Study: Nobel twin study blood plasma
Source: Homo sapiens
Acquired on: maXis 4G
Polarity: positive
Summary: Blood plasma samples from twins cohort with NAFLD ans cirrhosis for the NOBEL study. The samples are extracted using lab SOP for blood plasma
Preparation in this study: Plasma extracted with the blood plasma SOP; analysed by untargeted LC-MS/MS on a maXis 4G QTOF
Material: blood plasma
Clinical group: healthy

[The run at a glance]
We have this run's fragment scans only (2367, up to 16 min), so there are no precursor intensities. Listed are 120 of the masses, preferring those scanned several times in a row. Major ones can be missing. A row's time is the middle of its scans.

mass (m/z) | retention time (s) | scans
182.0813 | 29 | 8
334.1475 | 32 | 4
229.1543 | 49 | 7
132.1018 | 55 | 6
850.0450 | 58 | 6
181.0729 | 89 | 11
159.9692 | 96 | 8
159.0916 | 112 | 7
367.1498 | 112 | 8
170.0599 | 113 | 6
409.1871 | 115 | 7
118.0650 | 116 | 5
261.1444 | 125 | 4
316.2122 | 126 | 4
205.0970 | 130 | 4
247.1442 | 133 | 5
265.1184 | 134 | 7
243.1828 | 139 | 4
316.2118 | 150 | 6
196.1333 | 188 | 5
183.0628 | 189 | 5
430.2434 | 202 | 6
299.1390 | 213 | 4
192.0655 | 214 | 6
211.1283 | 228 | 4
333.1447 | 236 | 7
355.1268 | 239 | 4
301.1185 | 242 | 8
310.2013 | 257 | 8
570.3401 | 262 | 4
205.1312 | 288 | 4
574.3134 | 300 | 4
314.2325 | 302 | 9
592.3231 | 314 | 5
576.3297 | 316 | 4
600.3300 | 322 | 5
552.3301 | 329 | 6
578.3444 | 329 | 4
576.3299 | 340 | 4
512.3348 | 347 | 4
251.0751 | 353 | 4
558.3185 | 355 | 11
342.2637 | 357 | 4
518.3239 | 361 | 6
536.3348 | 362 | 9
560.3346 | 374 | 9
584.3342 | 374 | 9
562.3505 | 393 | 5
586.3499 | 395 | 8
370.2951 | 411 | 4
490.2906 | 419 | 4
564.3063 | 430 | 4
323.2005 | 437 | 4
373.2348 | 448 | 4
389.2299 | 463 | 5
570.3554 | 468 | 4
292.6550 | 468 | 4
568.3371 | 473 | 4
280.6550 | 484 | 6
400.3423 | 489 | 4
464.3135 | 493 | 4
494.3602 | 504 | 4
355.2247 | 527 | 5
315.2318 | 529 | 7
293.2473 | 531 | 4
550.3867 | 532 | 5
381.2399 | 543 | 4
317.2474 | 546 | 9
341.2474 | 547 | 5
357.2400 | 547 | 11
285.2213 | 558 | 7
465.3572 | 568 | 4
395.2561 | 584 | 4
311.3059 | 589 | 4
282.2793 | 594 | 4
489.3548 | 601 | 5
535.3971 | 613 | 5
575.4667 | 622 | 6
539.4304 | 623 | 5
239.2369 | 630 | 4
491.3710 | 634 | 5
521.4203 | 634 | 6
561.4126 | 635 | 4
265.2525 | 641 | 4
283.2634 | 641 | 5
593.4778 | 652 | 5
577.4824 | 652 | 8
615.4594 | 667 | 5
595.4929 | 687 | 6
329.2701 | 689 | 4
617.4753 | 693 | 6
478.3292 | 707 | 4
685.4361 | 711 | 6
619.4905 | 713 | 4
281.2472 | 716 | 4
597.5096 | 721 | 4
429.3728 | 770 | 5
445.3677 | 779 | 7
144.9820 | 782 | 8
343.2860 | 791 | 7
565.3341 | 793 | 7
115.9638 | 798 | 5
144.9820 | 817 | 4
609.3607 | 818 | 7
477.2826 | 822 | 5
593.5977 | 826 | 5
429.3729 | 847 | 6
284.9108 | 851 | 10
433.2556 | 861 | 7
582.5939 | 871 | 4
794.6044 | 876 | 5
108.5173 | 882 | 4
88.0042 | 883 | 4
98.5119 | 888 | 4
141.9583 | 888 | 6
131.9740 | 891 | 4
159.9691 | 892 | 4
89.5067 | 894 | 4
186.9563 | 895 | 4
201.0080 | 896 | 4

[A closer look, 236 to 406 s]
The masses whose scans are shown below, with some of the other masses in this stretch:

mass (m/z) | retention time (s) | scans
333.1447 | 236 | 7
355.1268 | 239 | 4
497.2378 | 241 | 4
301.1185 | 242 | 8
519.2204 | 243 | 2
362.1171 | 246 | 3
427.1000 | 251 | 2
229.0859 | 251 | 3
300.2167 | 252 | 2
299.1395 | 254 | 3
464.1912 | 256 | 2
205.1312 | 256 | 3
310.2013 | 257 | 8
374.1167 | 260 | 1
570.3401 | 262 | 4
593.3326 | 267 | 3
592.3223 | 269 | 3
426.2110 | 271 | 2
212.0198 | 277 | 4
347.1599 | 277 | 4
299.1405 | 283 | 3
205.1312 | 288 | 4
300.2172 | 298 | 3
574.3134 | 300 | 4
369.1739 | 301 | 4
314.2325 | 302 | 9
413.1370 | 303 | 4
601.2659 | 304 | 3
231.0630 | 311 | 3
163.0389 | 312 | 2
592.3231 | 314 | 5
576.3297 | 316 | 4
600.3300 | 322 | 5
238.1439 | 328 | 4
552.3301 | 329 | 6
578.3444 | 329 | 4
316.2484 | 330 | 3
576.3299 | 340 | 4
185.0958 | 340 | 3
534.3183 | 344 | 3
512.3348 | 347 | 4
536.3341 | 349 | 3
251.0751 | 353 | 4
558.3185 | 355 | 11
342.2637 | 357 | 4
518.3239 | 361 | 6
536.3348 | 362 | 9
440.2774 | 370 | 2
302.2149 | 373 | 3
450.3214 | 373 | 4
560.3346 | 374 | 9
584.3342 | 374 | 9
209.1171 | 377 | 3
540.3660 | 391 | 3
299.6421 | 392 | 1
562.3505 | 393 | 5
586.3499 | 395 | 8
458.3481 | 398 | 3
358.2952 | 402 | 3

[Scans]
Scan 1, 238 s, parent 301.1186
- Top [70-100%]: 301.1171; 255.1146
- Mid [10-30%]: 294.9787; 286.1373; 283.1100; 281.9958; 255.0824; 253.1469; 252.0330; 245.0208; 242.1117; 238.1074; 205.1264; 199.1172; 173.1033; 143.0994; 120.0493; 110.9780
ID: Ion formula C16H17N2O4+; adduct and structure open. A better scan would help confirm this.

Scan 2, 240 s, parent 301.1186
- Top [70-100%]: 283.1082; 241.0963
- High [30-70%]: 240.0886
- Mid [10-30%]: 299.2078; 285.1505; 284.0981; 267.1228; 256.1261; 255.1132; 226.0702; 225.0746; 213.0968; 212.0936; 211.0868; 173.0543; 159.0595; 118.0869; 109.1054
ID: Ion formula probably C16H17N2O4+. Confidence 0.85.
Assigned peaks:
- 211.0868: C13H11N2O+ (C3H6O3 lost)
- 212.0936: C13H12N2O+•
- 240.0886: C14H12N2O2+•
- 241.0963: C14H13N2O2+ (C2H4O2 lost)
- 255.1132: C15H15N2O2+ (CH2O2 lost)
- 283.1082: C16H15N2O3+ (H2O lost)

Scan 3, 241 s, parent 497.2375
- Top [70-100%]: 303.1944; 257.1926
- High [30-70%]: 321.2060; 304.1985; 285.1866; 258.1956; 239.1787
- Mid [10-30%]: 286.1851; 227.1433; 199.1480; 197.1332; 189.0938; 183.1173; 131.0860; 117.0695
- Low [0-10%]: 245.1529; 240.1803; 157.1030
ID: C25H37O10+; most likely C25H36O10 as [M+H]+. No structure assigned. Confidence 0.84.
Assigned peaks:
- 117.0695: C9H9+
- 131.0860: C10H11+
- 183.1173: C14H15+
- 197.1332: C15H17+
- 199.1480: C15H19+
- 227.1433: C16H19O+
- 239.1787: C18H23+
- 245.1529: C16H21O2+
- 303.1944: C19H27O3+ (C6H10O7 lost)
- 321.2060: C19H29O4+ (C6H8O6 lost)

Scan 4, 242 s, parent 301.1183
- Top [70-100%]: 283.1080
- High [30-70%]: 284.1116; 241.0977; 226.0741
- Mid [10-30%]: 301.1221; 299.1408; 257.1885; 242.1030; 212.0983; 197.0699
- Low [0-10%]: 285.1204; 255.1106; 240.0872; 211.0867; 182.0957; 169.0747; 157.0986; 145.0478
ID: C16H17N2O4+; most likely C16H16N2O4 as [M+H]+. No structure assigned. Confidence 0.81.
Assigned peaks:
- 182.0957: C13H12N+ (C3H5NO4 lost)
- 197.0699: C12H9N2O+ (C4H8O3 lost)
- 211.0867: C13H11N2O+ (C3H6O3 lost)
- 226.0741: C13H10N2O2+•
- 241.0977: C14H13N2O2+ (C2H4O2 lost)
- 283.1080: C16H15N2O3+ (H2O lost)

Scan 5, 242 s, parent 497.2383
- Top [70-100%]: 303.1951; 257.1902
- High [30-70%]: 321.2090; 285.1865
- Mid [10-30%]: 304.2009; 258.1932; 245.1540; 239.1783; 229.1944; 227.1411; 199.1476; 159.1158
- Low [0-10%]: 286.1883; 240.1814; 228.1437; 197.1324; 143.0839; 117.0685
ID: Ion formula probably C25H37O10+. A better scan would help confirm this. Confidence 0.84.
Assigned peaks:
- 159.1158: C12H15+
- 197.1324: C15H17+
- 199.1476: C15H19+
- 229.1944: C17H25+
- 239.1783: C18H23+
- 245.1540: C16H21O2+
- 257.1902: C18H25O+
- 303.1951: C19H27O3+ (C6H10O7 lost)

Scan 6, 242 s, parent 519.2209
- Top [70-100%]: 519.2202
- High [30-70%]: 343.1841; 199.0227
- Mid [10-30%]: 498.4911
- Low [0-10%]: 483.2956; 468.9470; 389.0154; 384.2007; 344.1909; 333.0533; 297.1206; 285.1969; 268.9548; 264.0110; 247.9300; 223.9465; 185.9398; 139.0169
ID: Comes out with scan 3, and the two masses fit one molecule, C25H36O10, as [M+H]+ there and [M+Na]+ here. That would make the ion C25H36NaO10+.

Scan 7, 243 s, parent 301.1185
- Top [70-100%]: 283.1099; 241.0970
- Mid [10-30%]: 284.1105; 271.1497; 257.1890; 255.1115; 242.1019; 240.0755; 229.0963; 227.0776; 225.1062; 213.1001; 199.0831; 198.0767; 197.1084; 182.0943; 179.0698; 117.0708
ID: C16H17N2O4+; most likely C16H16N2O4 as [M+H]+. No structure assigned.

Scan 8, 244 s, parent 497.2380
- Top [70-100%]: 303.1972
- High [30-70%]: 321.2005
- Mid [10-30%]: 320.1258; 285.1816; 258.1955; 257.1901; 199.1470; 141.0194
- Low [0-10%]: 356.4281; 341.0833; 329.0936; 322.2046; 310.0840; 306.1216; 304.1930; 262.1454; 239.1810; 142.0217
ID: Ion formula C25H37O10+; adduct and structure open. A better scan would help confirm this.

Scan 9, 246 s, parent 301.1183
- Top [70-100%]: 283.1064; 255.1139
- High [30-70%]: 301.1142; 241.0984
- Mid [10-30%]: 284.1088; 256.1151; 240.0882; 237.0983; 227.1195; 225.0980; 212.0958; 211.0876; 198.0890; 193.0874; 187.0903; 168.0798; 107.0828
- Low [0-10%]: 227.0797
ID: Losses from the precursor: H2O to 283.1064.

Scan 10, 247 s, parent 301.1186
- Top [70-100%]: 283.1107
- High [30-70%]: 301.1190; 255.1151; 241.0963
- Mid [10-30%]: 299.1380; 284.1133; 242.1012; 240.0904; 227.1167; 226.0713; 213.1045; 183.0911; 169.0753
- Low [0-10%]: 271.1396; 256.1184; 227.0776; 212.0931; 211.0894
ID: Ion formula C16H17N2O4+; adduct and structure open. A better scan would help confirm this.

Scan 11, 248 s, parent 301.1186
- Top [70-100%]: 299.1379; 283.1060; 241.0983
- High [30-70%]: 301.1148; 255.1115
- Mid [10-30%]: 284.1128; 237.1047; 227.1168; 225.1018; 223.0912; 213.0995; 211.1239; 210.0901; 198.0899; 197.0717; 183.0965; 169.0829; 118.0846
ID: Ion formula C16H17N2O4+; adduct and structure open. A better scan would help confirm this.

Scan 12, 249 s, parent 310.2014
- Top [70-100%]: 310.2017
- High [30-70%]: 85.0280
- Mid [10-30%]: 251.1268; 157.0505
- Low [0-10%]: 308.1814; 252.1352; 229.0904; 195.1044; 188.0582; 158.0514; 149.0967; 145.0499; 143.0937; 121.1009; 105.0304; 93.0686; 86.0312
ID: Ion formula C17H28NO4+; adduct and structure open. A better scan would help confirm this. Confidence 0.98.
Assigned peaks:
- 85.0280: C4H5O2+
- 121.1009: C9H13+ (C8H15NO4 lost)
- 149.0967: C10H13O+ (C7H15NO3 lost)
- 251.1268: C14H19O4+ (C3H9N lost)
- 310.2017: precursor

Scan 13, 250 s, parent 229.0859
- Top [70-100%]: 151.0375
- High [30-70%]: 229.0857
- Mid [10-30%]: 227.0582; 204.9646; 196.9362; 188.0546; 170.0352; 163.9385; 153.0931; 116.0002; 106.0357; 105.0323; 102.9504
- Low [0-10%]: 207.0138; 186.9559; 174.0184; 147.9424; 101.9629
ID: C14H13O3+; most likely C14H12O3 as [M+H]+. No structure assigned.

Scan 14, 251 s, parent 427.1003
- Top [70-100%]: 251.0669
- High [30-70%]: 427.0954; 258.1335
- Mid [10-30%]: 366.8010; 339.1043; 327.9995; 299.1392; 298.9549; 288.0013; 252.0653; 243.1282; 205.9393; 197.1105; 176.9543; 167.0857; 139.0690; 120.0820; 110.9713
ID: Losses from the precursor: C6H8O6 to 251.0669. By mass alone: 167.0857 C13H11+.

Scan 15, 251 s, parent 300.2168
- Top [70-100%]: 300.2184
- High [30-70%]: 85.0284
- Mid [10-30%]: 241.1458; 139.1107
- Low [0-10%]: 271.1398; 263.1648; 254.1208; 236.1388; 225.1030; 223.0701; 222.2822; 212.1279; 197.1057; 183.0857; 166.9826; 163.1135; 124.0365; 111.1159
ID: By mass alone: 85.0284 C4H5O2+.

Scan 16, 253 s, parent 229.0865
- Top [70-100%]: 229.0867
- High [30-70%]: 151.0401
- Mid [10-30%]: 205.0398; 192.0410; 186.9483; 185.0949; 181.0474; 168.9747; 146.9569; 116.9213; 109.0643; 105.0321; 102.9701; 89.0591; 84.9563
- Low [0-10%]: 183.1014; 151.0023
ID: Ion formula C14H13O3+; adduct and structure open. A better scan would help confirm this.

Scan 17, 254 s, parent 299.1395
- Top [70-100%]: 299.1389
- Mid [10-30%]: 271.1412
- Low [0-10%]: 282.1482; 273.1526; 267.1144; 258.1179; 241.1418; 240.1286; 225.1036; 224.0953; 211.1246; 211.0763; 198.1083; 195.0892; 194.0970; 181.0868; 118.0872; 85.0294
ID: Ion formula probably C17H19N2O3+. A better scan would help confirm this.

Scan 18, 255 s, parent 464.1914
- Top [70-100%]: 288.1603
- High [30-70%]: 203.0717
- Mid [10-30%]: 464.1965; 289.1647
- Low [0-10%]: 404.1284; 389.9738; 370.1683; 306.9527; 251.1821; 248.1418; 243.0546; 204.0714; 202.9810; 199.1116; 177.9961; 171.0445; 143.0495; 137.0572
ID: Ion formula probably C23H30NO9+.

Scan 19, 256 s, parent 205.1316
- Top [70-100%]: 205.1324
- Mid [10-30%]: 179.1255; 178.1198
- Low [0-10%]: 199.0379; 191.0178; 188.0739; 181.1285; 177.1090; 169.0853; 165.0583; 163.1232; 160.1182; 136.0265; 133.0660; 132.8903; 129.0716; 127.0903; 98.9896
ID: Losses from the precursor: HCN to 178.1198. By mass alone: 163.1232 C10H15N2+.

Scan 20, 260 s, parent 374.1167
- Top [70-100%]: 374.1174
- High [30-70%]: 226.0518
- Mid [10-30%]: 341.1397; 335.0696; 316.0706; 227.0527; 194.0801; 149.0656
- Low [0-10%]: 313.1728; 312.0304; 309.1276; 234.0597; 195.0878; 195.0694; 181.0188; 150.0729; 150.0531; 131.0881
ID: Ion formula probably C18H20N3O4S+.

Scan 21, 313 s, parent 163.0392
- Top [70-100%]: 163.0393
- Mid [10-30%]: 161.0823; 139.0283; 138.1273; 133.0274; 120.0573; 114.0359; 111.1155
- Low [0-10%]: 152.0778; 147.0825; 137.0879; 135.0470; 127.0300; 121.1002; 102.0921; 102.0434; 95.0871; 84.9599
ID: Ion formula probably C9H7O3+. A better scan would help confirm this.

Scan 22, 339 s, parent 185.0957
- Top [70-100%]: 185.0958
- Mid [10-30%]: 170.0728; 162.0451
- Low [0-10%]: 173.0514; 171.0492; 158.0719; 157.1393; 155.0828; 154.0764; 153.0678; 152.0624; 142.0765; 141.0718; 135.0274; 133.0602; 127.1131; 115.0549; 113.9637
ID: Ion formula probably C13H13O+.

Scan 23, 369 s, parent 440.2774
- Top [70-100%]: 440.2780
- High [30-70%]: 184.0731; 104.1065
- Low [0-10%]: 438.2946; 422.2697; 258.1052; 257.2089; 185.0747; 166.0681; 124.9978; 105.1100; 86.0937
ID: Fragments are those of a lysophosphatidylcholine. Mass fits LPC 12:0, C20H42NO7P, as [M+H]+.
Assigned peaks:
- 104.1065: C5H14NO+
- 184.0731: C5H15NO4P+
- 440.2780: precursor

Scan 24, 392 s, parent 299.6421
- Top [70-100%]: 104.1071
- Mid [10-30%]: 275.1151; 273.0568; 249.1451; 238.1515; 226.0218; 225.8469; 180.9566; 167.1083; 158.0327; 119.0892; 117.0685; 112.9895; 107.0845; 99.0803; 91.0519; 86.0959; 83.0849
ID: By mass alone: 99.0803 C6H11O+, 86.0959 C5H12N+. Often a marker: 86.0959 (leucine or isoleucine immonium); isomers are possible.

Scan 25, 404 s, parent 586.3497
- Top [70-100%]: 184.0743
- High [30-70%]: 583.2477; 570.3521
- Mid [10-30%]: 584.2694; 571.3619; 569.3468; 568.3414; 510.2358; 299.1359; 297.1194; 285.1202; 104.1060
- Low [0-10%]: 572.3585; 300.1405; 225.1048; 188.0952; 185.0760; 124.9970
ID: Ion formula probably C28H54NNaO8P+. Another ion of the same compound would help confirm this.

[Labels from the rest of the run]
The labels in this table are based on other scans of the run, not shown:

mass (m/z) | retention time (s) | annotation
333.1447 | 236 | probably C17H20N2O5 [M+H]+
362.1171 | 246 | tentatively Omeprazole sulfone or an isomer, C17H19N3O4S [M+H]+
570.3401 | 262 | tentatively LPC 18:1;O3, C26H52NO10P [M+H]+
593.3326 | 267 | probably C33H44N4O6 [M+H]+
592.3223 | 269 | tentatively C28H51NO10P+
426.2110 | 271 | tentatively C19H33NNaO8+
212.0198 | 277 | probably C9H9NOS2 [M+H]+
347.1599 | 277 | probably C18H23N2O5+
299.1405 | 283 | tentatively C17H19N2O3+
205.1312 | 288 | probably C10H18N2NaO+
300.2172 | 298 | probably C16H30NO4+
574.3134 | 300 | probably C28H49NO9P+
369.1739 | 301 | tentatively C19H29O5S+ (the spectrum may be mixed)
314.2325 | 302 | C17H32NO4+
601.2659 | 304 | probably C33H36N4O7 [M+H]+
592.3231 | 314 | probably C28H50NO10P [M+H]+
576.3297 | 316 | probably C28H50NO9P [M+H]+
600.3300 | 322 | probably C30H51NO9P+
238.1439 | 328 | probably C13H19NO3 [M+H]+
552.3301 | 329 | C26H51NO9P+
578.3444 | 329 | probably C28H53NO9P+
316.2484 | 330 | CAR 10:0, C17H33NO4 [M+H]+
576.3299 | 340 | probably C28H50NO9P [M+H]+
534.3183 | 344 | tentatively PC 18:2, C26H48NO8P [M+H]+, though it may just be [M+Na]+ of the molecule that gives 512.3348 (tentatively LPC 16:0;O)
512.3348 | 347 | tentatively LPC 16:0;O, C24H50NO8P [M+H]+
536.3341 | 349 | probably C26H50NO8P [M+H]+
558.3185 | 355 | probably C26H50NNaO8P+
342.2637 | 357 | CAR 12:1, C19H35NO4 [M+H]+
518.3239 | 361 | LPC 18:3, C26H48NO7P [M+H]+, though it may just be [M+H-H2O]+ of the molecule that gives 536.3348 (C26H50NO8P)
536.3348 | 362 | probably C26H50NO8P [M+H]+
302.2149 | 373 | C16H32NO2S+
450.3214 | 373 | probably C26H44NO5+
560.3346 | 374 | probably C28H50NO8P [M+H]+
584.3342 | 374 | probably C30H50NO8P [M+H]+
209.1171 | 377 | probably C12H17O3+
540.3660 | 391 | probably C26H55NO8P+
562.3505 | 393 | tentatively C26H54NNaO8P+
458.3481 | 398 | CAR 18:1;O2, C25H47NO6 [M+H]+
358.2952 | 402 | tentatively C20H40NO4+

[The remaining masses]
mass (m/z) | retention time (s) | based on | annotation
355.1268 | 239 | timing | probably [M+Na]+ of the molecule that gives 333.1447 (C17H20N2O5)
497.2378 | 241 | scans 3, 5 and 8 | probably C25H36O10 [M+H]+
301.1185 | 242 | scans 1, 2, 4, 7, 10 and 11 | probably C16H16N2O4 [M+H]+
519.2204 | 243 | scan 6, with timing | probably [M+Na]+ of the molecule that gives 497.2378 (C25H36O10)
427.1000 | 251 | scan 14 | no label
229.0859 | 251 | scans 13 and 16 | probably C14H12O3 [M+H]+
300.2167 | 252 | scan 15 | no label
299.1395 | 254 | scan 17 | tentatively C17H19N2O3+
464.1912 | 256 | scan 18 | tentatively C23H30NO9+
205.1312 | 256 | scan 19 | no label
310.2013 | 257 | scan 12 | probably C17H28NO4+
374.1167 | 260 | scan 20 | tentatively C18H20N3O4S+
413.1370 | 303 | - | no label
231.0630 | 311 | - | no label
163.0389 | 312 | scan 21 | tentatively C9H7O3+
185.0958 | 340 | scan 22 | tentatively C13H13O+
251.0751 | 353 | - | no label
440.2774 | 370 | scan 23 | LPC 12:0, C20H42NO7P [M+H]+
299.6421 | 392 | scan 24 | no label
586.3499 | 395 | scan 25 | tentatively C28H54NNaO8P+

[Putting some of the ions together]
- At 236 s, 2 masses probably come from one molecule, C17H20N2O5: 333.1447 [M+H]+ and 355.1268 [M+Na]+.
- At 241 s, 2 masses probably come from one molecule, C25H36O10: 497.2378 [M+H]+ and 519.2204 [M+Na]+.